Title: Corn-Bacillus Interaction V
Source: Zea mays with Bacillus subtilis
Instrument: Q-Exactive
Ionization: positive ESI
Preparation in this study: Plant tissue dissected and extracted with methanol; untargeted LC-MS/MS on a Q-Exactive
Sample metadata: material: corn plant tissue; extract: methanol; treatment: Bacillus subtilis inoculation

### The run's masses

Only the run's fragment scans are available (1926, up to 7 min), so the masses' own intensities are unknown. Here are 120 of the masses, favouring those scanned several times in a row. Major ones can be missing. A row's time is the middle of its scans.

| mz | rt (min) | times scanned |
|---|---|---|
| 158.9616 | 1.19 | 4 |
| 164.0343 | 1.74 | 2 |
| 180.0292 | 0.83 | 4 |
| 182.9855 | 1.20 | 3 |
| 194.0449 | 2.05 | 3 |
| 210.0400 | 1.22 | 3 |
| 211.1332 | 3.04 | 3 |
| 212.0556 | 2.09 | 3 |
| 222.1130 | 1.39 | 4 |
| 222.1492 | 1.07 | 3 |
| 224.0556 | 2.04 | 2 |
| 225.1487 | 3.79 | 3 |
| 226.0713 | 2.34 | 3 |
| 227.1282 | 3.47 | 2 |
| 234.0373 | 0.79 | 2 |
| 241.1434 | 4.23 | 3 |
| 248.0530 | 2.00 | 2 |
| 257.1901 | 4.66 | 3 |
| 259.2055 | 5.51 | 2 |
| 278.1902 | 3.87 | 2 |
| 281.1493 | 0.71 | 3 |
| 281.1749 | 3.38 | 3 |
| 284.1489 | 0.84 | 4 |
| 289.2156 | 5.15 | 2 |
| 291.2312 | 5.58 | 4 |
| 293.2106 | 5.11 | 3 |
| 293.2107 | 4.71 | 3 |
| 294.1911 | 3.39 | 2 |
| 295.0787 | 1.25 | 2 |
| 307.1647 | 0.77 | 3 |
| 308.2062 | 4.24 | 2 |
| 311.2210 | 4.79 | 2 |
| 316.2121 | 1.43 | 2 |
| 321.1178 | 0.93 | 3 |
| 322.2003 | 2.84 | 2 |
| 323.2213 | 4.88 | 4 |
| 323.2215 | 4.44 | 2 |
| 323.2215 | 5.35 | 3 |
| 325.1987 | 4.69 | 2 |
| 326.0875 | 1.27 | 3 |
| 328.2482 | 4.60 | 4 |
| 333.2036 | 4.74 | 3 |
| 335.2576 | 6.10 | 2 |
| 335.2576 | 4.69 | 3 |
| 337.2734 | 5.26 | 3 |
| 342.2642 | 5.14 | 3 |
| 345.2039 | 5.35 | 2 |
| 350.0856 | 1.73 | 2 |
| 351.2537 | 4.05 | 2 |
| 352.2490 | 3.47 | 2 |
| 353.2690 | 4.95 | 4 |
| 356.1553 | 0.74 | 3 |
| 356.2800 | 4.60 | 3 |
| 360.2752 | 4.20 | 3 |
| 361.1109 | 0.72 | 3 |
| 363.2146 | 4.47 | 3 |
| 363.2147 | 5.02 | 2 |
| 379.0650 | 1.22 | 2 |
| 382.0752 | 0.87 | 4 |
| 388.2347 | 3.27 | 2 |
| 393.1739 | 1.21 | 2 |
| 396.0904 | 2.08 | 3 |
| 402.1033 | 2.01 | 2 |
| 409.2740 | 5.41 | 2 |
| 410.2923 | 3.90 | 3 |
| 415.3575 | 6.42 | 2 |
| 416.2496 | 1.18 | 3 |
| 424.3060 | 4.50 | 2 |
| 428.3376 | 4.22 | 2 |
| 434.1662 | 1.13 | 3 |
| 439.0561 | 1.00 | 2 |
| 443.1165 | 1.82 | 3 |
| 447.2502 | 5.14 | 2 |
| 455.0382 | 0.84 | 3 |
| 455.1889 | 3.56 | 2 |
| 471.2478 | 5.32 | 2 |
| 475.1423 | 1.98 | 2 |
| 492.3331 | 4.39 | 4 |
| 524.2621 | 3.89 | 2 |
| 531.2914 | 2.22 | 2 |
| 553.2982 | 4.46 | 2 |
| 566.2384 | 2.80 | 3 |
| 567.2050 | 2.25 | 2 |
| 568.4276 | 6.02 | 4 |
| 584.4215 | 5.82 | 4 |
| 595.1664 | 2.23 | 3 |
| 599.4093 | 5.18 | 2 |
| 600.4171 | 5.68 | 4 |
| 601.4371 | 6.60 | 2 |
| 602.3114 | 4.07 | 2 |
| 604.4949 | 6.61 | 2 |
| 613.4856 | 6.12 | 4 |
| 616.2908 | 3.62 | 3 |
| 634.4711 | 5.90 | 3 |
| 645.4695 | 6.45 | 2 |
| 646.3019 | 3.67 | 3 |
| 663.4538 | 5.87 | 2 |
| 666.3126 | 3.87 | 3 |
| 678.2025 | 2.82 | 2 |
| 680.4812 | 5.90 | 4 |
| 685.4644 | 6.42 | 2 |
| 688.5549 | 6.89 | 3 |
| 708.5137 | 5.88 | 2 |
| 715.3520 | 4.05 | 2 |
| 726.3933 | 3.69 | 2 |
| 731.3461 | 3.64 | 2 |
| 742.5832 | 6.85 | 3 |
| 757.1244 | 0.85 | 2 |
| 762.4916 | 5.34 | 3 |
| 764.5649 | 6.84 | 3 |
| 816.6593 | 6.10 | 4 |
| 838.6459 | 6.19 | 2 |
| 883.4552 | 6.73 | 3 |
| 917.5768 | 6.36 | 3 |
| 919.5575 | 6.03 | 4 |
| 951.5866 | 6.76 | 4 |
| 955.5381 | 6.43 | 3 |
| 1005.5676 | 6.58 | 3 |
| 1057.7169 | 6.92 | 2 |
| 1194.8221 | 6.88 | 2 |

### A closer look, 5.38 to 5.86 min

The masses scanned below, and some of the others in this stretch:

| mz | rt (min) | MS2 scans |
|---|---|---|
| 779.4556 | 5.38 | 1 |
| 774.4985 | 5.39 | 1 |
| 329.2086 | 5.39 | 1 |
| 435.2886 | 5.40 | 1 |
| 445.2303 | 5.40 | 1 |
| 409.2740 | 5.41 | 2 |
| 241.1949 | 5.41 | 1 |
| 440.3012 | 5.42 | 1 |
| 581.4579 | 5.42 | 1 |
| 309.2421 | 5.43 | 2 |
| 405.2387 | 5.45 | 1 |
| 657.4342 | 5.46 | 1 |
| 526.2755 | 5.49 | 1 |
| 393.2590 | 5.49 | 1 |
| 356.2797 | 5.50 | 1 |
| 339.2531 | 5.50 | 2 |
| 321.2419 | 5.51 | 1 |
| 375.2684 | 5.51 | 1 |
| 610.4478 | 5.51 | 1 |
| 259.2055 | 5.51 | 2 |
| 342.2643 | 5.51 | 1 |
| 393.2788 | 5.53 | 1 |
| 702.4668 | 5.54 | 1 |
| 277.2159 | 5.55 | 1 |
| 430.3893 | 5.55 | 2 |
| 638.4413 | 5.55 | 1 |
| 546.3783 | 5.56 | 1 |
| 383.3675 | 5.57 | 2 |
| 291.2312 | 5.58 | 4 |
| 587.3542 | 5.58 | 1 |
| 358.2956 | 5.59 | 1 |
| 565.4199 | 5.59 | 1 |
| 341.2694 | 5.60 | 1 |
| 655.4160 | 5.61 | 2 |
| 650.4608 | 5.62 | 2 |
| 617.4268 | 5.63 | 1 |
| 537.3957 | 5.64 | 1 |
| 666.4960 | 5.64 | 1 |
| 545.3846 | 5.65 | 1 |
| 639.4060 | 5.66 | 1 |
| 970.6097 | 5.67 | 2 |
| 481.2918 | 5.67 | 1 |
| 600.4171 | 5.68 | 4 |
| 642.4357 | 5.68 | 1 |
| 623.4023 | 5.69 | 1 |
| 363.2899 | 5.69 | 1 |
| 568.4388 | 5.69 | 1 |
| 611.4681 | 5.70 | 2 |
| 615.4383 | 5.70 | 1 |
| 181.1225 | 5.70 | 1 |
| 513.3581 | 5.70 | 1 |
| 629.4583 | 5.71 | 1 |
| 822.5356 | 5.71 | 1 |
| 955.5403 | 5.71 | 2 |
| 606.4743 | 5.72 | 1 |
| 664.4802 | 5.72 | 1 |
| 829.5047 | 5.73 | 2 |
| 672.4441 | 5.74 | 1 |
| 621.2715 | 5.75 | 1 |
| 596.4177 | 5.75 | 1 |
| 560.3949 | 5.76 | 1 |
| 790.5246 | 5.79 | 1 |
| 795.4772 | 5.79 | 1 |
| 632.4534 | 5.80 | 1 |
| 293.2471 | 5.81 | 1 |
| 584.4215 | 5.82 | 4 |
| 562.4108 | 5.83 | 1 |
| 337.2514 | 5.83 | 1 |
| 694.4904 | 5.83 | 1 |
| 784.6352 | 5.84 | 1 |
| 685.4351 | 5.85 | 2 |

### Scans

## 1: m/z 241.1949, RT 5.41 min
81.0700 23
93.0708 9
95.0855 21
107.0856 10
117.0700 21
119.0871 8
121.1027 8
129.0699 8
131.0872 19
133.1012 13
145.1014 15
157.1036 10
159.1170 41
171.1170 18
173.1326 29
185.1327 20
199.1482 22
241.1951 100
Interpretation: Composition C18H25+; not identified further. (p = 1.00).
Assigned peaks:
- 81.0700 = C6H9+ (C12H16 lost)
- 93.0708 = C7H9+ (C11H16 lost)
- 95.0855 = C7H11+ (C11H14 lost)
- 107.0856 = C8H11+ (C10H14 lost)
- 117.0700 = C9H9+ (C9H16 lost)
- 129.0699 = C10H9+ (C8H16 lost)
- 145.1014 = C11H13+ (C7H12 lost)
- 159.1170 = C12H15+ (C6H10 lost)
- 171.1170 = C13H15+ (C5H10 lost)
- 173.1326 = C13H17+ (C5H8 lost)
- 185.1327 = C14H17+ (C4H8 lost)
- 199.1482 = C15H19+ (C3H6 lost)
- 241.1951 = C18H25+ precursor

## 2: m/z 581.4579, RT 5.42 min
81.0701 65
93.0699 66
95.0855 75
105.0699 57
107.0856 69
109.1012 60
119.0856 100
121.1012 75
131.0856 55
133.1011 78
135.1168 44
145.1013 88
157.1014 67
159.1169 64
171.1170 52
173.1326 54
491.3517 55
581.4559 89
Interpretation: Composition C38H61O4+; not identified further. (p = 0.93).
Assigned peaks:
- 81.0701 = C6H9+
- 93.0699 = C7H9+
- 95.0855 = C7H11+
- 105.0699 = C8H9+
- 107.0856 = C8H11+
- 109.1012 = C8H13+
- 119.0856 = C9H11+
- 131.0856 = C10H11+
- 135.1168 = C10H15+
- 145.1013 = C11H13+
- 157.1014 = C12H13+
- 159.1169 = C12H15+
- 171.1170 = C13H15+
- 173.1326 = C13H17+
- 581.4559 = C38H61O4+ precursor

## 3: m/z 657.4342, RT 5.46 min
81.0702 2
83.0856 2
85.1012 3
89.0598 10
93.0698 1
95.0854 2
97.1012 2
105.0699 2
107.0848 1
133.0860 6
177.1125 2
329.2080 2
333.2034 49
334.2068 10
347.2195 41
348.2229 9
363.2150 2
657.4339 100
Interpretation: Likely formula C37H62O8 ([M+Na]+, ion C37H62NaO8+). (p = 0.94).
Assigned peaks:
- 81.0702 = C6H9+
- 85.1012 = C6H13+
- 329.2080 = C19H30NaO3+
- 333.2034 = C18H30NaO4+
- 347.2195 = C19H32NaO4+
- 657.4339 = C37H62NaO8+ precursor

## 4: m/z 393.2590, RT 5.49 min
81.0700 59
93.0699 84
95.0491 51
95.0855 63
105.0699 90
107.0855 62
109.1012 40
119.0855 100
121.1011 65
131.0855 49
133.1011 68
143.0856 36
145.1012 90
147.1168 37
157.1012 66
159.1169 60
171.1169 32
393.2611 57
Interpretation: By mass alone: 171.1169 C13H15+, 159.1169 C12H15+, 157.1012 C12H13+, 147.1168 C11H15+, 145.1012 C11H13+, 143.0856 C11H11+, 131.0855 C10H11+, 119.0855 C9H11+, 109.1012 C8H13+, 107.0855 C8H11+, 105.0699 C8H9+, 95.0855 C7H11+, 93.0699 C7H9+, 81.0700 C6H9+. Ranked ion formulas (unconfirmed): C18H37N2O7+ 0.25; C30H33+ 0.20.

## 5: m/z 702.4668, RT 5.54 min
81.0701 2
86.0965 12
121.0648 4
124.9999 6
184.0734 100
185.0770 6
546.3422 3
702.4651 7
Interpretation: Best ion formula, uncertain: C37H69NO9P+.
Assigned peaks:
- 86.0965 = C5H12N+
- 124.9999 = C2H6O4P+
- 184.0734 = C5H15NO4P+
- 702.4651 = C37H69NO9P+ precursor

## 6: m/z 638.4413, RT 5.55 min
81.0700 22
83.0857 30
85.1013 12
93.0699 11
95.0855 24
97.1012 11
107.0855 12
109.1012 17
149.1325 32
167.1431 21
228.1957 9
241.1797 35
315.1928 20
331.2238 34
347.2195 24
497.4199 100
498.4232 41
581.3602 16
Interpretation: Composition C32H65NO9P+; not identified further. (p = 1.00).
Assigned peaks:
- 81.0700 = C6H9+
- 83.0857 = C6H11+
- 85.1013 = C6H13+
- 93.0699 = C7H9+
- 95.0855 = C7H11+
- 97.1012 = C7H13+
- 107.0855 = C8H11+
- 109.1012 = C8H13+
- 149.1325 = C11H17+
- 167.1431 = C11H19O+
- 228.1957 = C13H26NO2+
- 241.1797 = C14H25O3+
- 315.1928 = C13H32O6P+
- 497.4199 = C30H57O5+ (C2H8NO4P lost)

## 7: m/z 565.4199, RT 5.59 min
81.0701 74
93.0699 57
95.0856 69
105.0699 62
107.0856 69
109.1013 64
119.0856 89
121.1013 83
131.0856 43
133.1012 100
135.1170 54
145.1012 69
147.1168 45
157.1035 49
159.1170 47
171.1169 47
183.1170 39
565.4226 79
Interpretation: Best ion formula, uncertain: C32H57N2O6+. This ion alone may not settle the call. (p = 0.60).
Assigned peaks:
- 81.0701 = C6H9+
- 93.0699 = C7H9+
- 95.0856 = C7H11+
- 105.0699 = C8H9+
- 107.0856 = C8H11+
- 109.1013 = C8H13+
- 119.0856 = C9H11+
- 131.0856 = C10H11+
- 135.1170 = C10H15+
- 145.1012 = C11H13+
- 147.1168 = C11H15+
- 159.1170 = C12H15+
- 171.1169 = C13H15+
- 183.1170 = C14H15+
- 565.4226 = C32H57N2O6+ precursor

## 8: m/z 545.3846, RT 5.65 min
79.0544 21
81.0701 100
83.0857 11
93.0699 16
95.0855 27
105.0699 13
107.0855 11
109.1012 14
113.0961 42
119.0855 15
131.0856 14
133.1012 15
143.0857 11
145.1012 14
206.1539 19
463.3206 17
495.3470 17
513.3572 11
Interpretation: Best ion formula, uncertain: C31H54NaO6+. This ion alone may not settle the call. (p = 0.61).
Assigned peaks:
- 79.0544 = C6H7+
- 81.0701 = C6H9+
- 83.0857 = C6H11+
- 93.0699 = C7H9+
- 95.0855 = C7H11+
- 105.0699 = C8H9+
- 107.0855 = C8H11+
- 109.1012 = C8H13+
- 113.0961 = C7H13O+
- 119.0855 = C9H11+
- 131.0856 = C10H11+
- 143.0857 = C11H11+
- 145.1012 = C11H13+
- 513.3572 = C30H50NaO5+ (CH4O lost)

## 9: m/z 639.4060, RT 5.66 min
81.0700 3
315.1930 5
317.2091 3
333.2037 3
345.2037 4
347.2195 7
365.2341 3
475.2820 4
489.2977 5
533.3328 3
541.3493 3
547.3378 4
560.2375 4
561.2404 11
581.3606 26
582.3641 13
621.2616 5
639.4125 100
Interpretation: By mass alone: 81.0700 C6H9+.

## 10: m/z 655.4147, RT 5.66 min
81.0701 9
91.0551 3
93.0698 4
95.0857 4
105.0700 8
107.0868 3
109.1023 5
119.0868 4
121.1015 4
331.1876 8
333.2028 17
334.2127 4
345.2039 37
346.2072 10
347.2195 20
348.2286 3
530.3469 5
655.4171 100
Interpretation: Best ion formula, uncertain: C37H60NaO8+. This ion alone may not settle the call. (p = 0.56).
Assigned peaks:
- 81.0701 = C6H9+
- 91.0551 = C7H7+
- 93.0698 = C7H9+
- 95.0857 = C7H11+
- 105.0700 = C8H9+
- 331.1876 = C18H28NaO4+
- 333.2028 = C18H30NaO4+
- 345.2039 = C19H30NaO4+
- 347.2195 = C19H32NaO4+
- 655.4171 = C37H60NaO8+ precursor

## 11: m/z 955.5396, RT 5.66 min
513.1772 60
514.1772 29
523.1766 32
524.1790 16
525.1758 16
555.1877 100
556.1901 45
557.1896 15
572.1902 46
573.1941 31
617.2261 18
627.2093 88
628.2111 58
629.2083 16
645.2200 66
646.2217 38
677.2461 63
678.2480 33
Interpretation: Unassigned.

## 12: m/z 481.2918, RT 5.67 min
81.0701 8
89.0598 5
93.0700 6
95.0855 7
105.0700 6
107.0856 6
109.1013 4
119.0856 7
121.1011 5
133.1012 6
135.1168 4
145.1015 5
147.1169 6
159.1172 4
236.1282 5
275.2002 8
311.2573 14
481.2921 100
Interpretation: Best ion formula, uncertain: C28H42NaO5+. This ion alone may not settle the call. (p = 0.74).
Assigned peaks:
- 81.0701 = C6H9+
- 93.0700 = C7H9+
- 95.0855 = C7H11+
- 105.0700 = C8H9+
- 107.0856 = C8H11+
- 109.1013 = C8H13+
- 119.0856 = C9H11+
- 135.1168 = C10H15+
- 145.1015 = C11H13+
- 147.1169 = C11H15+
- 159.1172 = C12H15+
- 275.2002 = C18H27O2+
- 481.2921 = C28H42NaO5+ precursor

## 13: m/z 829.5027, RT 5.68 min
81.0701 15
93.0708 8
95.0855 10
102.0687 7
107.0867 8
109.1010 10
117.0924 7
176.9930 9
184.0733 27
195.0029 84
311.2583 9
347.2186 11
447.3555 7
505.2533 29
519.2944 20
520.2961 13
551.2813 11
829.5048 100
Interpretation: By mass alone: 109.1010 C8H13+, 95.0855 C7H11+, 93.0708 C7H9+, 81.0701 C6H9+.

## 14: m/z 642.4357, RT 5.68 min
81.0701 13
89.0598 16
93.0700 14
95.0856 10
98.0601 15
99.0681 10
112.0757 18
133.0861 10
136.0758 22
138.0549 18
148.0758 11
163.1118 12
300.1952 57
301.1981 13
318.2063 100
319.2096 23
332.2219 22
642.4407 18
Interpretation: By mass alone: 95.0856 C7H11+, 93.0700 C7H9+, 89.0598 C4H9O2+, 81.0701 C6H9+.

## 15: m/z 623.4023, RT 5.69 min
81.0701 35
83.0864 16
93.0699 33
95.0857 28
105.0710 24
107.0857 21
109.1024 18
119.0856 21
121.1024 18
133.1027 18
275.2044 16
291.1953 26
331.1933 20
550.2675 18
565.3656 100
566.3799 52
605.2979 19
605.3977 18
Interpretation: By mass alone: 119.0856 C9H11+, 107.0857 C8H11+, 95.0857 C7H11+, 93.0699 C7H9+, 83.0864 C6H11+, 81.0701 C6H9+.

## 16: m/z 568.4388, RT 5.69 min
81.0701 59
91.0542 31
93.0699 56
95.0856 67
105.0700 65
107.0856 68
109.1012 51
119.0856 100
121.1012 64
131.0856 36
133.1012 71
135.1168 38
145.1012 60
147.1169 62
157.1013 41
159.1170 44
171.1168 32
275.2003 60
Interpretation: By mass alone: 171.1168 C13H15+, 159.1170 C12H15+, 157.1013 C12H13+, 147.1169 C11H15+, 145.1012 C11H13+, 135.1168 C10H15+, 131.0856 C10H11+, 119.0856 C9H11+, 109.1012 C8H13+, 107.0856 C8H11+, 105.0700 C8H9+, 95.0856 C7H11+, 93.0699 C7H9+, 91.0542 C7H7+, 81.0701 C6H9+. Ranked ion formulas (unconfirmed): C36H58NO4+ 0.31; C29H62NO9+ 0.11.

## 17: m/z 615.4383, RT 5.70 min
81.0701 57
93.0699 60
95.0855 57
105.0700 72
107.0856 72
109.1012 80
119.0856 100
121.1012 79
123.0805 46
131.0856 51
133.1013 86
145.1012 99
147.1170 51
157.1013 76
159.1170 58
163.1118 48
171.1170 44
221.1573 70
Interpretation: Best ion formula, uncertain: C41H59O4+. (p = 0.64).
Assigned peaks:
- 81.0701 = C6H9+
- 93.0699 = C7H9+
- 95.0855 = C7H11+
- 105.0700 = C8H9+
- 107.0856 = C8H11+
- 109.1012 = C8H13+
- 119.0856 = C9H11+
- 123.0805 = C8H11O+
- 131.0856 = C10H11+
- 145.1012 = C11H13+
- 147.1170 = C11H15+
- 157.1013 = C12H13+
- 159.1170 = C12H15+
- 163.1118 = C11H15O+
- 171.1170 = C13H15+

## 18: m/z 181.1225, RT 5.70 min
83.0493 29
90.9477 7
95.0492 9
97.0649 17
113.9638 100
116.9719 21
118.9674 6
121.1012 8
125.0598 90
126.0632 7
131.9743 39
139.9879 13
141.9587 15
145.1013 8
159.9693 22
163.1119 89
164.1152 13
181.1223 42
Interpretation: Likely formula C11H16O2 ([M+H]+, ion C11H17O2+). (p = 0.93).
Assigned peaks:
- 83.0493 = C5H7O+ (C6H10O lost)
- 95.0492 = C6H7O+ (C5H10O lost)
- 97.0649 = C6H9O+ (C5H8O lost)
- 125.0598 = C7H9O2+ (C4H8 lost)
- 145.1013 = C11H13+ (2 H2O lost)
- 163.1119 = C11H15O+ (H2O lost)
- 181.1223 = C11H17O2+ precursor

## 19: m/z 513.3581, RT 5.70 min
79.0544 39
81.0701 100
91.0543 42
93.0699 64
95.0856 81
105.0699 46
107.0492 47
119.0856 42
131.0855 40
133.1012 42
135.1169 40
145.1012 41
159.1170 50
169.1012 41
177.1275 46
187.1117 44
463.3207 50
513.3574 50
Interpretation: Composition C32H49O5+; not identified further. (p = 0.99).
Assigned peaks:
- 79.0544 = C6H7+
- 81.0701 = C6H9+
- 91.0543 = C7H7+
- 93.0699 = C7H9+
- 95.0856 = C7H11+
- 105.0699 = C8H9+
- 107.0492 = C7H7O+
- 119.0856 = C9H11+
- 131.0855 = C10H11+
- 135.1169 = C10H15+
- 145.1012 = C11H13+
- 159.1170 = C12H15+
- 169.1012 = C13H13+
- 177.1275 = C12H17O+
- 187.1117 = C13H15O+
- 463.3207 = C31H43O3+
- 513.3574 = C32H49O5+ precursor
Candidates for C32H48O5 [M+H]+, with the chance of each:
- CC=C1CC2CC(=O)OC(C=CC=CCCCC(C)=O)C(C)C=CC(C)CC3CCCC(CC(C1)O2)O3 0.05
- C=C1CC(O)C=CCC(C(C=CC2CC(C)=CCO2)OC)OC(C)C=CCC2C=CCC(CC(C)C1)O2 0.03
- C=C1C(=CC=C2CCCC3(C)C2CCC3C(C)C=CC(O)C2(C(=O)OCCCC)CC2)CC(O)CC1O 0.03
- something else 0.89

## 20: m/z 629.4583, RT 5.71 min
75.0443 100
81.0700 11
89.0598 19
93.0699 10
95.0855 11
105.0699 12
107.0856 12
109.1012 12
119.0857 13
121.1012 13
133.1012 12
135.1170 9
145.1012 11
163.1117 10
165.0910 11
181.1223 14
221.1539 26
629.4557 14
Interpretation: By mass alone: 145.1012 C11H13+, 135.1170 C10H15+, 119.0857 C9H11+, 109.1012 C8H13+, 107.0856 C8H11+, 105.0699 C8H9+, 95.0855 C7H11+, 93.0699 C7H9+, 89.0598 C4H9O2+, 81.0700 C6H9+, 75.0443 C3H7O2+. Ranked ion formulas (unconfirmed): C42H61O4+ 0.26.

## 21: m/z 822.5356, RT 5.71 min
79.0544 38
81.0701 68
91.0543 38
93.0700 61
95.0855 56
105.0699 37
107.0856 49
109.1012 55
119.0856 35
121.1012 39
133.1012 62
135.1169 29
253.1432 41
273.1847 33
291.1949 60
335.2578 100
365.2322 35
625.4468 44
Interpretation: Best ion formula, uncertain: C45H76NO12+. (p = 0.78).
Assigned peaks:
- 79.0544 = C6H7+
- 81.0701 = C6H9+
- 91.0543 = C7H7+
- 93.0700 = C7H9+
- 95.0855 = C7H11+
- 105.0699 = C8H9+
- 107.0856 = C8H11+
- 109.1012 = C8H13+
- 119.0856 = C9H11+
- 135.1169 = C10H15+
- 253.1432 = C14H21O4+
- 273.1847 = C18H25O2+
- 291.1949 = C18H27O3+
- 335.2578 = C21H35O3+
- 365.2322 = C21H33O5+
- 625.4468 = C39H61O6+ (C6H15NO6 lost)

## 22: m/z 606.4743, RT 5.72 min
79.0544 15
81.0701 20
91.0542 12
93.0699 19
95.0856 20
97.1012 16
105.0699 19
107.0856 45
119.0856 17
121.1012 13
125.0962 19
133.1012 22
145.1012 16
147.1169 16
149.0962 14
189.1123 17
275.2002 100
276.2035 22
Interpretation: Ranked ion formulas (unconfirmed): C36H64NO6+ 0.61. Assuming C36H64NO6+: assigned product ions: 275.2002 C18H27O2+, 189.1123 C9H17O4+, 149.0962 C10H13O+, 147.1169 C11H15+, 145.1012 C11H13+, 125.0962 C8H13O+, 119.0856 C9H11+, 107.0856 C8H11+, 105.0699 C8H9+, 97.1012 C7H13+, 95.0856 C7H11+, 93.0699 C7H9+, 91.0542 C7H7+, 81.0701 C6H9+, 79.0544 C6H7+.

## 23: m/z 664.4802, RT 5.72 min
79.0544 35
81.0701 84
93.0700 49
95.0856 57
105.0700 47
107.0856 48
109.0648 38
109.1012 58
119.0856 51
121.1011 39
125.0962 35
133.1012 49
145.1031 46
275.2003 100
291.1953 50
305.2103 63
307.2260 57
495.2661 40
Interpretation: By mass alone: 119.0856 C9H11+, 109.1012 C8H13+, 107.0856 C8H11+, 105.0700 C8H9+, 95.0856 C7H11+, 93.0700 C7H9+, 81.0701 C6H9+, 79.0544 C6H7+. Ranked ion formulas (unconfirmed): C38H66NO8+ 0.49; C35H70NO8S+ 0.11.

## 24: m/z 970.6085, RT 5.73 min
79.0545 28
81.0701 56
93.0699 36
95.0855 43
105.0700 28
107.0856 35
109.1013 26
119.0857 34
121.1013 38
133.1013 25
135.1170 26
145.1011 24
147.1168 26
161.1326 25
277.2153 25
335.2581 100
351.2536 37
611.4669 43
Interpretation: By mass alone: 161.1326 C12H17+, 147.1168 C11H15+, 145.1011 C11H13+, 135.1170 C10H15+, 119.0857 C9H11+, 109.1013 C8H13+, 107.0856 C8H11+, 105.0700 C8H9+, 95.0855 C7H11+, 93.0699 C7H9+, 81.0701 C6H9+, 79.0545 C6H7+.

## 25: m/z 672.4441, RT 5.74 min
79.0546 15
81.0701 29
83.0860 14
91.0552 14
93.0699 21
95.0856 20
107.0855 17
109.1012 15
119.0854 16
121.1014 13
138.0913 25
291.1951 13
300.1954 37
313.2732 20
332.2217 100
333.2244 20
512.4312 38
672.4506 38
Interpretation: Best ion formula, uncertain: C37H63NNaO8+. This ion alone may not settle the call. (p = 0.78).
Assigned peaks:
- 79.0546 = C6H7+
- 81.0701 = C6H9+
- 83.0860 = C6H11+
- 91.0552 = C7H7+
- 93.0699 = C7H9+
- 95.0856 = C7H11+
- 107.0855 = C8H11+
- 109.1012 = C8H13+
- 119.0854 = C9H11+
- 138.0913 = C8H12NO+
- 291.1951 = C18H27O3+
- 300.1954 = C19H26NO2+
- 313.2732 = C19H37O3+
- 672.4506 = C37H63NNaO8+ precursor

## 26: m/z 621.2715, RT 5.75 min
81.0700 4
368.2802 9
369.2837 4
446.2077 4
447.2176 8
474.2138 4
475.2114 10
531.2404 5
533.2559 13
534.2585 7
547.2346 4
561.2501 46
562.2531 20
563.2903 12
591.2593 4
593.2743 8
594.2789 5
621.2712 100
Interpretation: Mass differences fit CO to 593.2743, C2H4O2 to 561.2501, C6H10O4 to 475.2114. By mass alone: 81.0700 C6H9+.

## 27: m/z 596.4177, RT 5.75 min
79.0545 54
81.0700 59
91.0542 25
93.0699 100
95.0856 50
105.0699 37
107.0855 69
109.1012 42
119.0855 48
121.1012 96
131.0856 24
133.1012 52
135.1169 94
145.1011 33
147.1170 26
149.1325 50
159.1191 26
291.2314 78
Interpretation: By mass alone: 149.1325 C11H17+, 147.1170 C11H15+, 145.1011 C11H13+, 135.1169 C10H15+, 131.0856 C10H11+, 119.0855 C9H11+, 109.1012 C8H13+, 107.0855 C8H11+, 105.0699 C8H9+, 95.0856 C7H11+, 93.0699 C7H9+, 91.0542 C7H7+, 81.0700 C6H9+, 79.0545 C6H7+. Ranked ion formulas (unconfirmed): C33H58NO8+ 0.39.

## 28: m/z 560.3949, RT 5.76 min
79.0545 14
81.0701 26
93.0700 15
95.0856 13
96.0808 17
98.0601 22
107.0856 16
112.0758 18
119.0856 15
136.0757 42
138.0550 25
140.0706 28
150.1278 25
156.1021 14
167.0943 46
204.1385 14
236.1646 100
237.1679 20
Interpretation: Ranked ion formulas (unconfirmed): C33H54NO6+ 0.67. Assuming C33H54NO6+: fragment formulas: 236.1646 C14H22NO2+, 204.1385 C13H18NO+, 156.1021 C8H14NO2+, 150.1278 C10H16N+, 119.0856 C9H11+, 107.0856 C8H11+, 95.0856 C7H11+, 93.0700 C7H9+, 81.0701 C6H9+, 79.0545 C6H7+.

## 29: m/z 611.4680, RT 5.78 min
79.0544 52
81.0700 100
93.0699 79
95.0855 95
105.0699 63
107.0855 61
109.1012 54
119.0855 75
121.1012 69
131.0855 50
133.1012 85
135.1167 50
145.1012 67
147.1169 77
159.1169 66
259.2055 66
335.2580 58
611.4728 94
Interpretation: By mass alone: 159.1169 C12H15+, 147.1169 C11H15+, 145.1012 C11H13+, 135.1167 C10H15+, 131.0855 C10H11+, 119.0855 C9H11+, 109.1012 C8H13+, 107.0855 C8H11+, 105.0699 C8H9+, 95.0855 C7H11+, 93.0699 C7H9+, 81.0700 C6H9+, 79.0544 C6H7+.

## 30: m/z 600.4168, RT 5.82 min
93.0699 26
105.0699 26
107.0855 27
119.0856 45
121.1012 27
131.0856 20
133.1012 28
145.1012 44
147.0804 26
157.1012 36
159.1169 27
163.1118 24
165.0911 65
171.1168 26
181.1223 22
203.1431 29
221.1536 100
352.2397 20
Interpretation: Best ion formula, uncertain: C40H55O4+. What was isolated is the M+1 isotope of that ion. (p = 0.79)

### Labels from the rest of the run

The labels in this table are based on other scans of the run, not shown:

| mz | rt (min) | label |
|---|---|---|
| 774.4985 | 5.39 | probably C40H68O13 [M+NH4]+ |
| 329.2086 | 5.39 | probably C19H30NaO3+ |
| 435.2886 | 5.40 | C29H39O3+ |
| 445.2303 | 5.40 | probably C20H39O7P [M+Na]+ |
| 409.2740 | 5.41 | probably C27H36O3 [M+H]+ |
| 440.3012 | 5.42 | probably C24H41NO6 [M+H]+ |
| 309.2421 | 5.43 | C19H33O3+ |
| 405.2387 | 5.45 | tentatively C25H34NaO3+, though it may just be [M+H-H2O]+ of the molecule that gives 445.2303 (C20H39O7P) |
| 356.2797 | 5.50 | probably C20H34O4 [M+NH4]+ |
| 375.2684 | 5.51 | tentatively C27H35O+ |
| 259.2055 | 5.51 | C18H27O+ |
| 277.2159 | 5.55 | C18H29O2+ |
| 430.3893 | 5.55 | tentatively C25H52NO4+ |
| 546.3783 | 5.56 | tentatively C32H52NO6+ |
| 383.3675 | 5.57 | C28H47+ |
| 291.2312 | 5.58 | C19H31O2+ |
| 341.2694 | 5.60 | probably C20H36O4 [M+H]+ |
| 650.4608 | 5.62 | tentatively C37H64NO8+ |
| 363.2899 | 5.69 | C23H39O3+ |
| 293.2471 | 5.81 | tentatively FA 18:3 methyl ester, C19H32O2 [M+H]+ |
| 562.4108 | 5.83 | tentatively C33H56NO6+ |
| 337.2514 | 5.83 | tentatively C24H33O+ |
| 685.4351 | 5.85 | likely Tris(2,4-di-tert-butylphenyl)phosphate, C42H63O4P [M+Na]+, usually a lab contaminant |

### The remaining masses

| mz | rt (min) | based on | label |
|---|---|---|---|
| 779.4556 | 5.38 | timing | probably [M+Na]+ of the molecule that gives 774.4985 (C40H68O13) |
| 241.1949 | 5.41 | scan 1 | C18H25+ |
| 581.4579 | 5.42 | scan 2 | C38H61O4+ |
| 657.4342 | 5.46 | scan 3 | probably C37H62O8 [M+Na]+ |
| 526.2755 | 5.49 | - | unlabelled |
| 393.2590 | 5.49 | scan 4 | unlabelled |
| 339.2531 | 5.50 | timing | probably [M+H]+ of the molecule that gives 356.2797 (C20H34O4) |
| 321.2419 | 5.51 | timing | probably [M+H-H2O]+ of the molecule that gives 356.2797 (C20H34O4) |
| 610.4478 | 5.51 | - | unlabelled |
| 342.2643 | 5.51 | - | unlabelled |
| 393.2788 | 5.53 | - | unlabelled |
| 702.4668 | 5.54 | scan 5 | tentatively C37H69NO9P+ |
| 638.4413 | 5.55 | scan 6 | C32H65NO9P+ |
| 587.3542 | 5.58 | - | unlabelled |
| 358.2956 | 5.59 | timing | probably [M+NH4]+ of the molecule that gives 341.2694 (C20H36O4) |
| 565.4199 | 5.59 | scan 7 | tentatively C32H57N2O6+ |
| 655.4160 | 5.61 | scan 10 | tentatively C37H60NaO8+ |
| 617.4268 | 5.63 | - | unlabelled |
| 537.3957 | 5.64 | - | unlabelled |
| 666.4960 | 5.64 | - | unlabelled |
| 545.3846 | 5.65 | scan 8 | tentatively C31H54NaO6+ |
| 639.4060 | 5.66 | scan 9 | unlabelled |
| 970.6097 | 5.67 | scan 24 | unlabelled |
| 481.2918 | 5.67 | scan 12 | tentatively C28H42NaO5+ |
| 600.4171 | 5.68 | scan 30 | perhaps an isotope peak of C40H55O4+ |
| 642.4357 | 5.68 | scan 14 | unlabelled |
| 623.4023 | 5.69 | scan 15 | unlabelled |
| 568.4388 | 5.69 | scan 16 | unlabelled |
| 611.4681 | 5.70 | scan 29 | unlabelled |
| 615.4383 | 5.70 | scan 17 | tentatively C41H59O4+ |
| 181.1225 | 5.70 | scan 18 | probably C11H16O2 [M+H]+ |
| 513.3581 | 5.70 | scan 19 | C32H49O5+ |
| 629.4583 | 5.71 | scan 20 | unlabelled |
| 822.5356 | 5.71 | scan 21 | tentatively C45H76NO12+ |
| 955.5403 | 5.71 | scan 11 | unlabelled |
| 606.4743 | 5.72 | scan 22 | unlabelled |
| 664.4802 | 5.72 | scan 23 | unlabelled |
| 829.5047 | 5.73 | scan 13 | unlabelled |
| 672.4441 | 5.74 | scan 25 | tentatively C37H63NNaO8+ |
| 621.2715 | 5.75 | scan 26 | unlabelled |
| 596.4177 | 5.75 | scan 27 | unlabelled |
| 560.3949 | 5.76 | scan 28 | unlabelled |
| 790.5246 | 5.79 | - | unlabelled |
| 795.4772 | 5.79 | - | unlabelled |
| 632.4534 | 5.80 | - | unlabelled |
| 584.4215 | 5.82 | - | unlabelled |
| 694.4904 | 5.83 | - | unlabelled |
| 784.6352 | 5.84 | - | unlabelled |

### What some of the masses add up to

- At 5.39 min, 2 masses probably come from one molecule, C40H68O13: 774.4985 [M+NH4]+ and 779.4556 [M+Na]+.
- At 5.50 min, 3 masses probably come from one molecule, C20H34O4: 356.2797 [M+NH4]+, 339.2531 [M+H]+ and 321.2419 [M+H-H2O]+.
- At 5.60 min, 2 masses probably come from one molecule, C20H36O4: 341.2694 [M+H]+ and 358.2956 [M+NH4]+.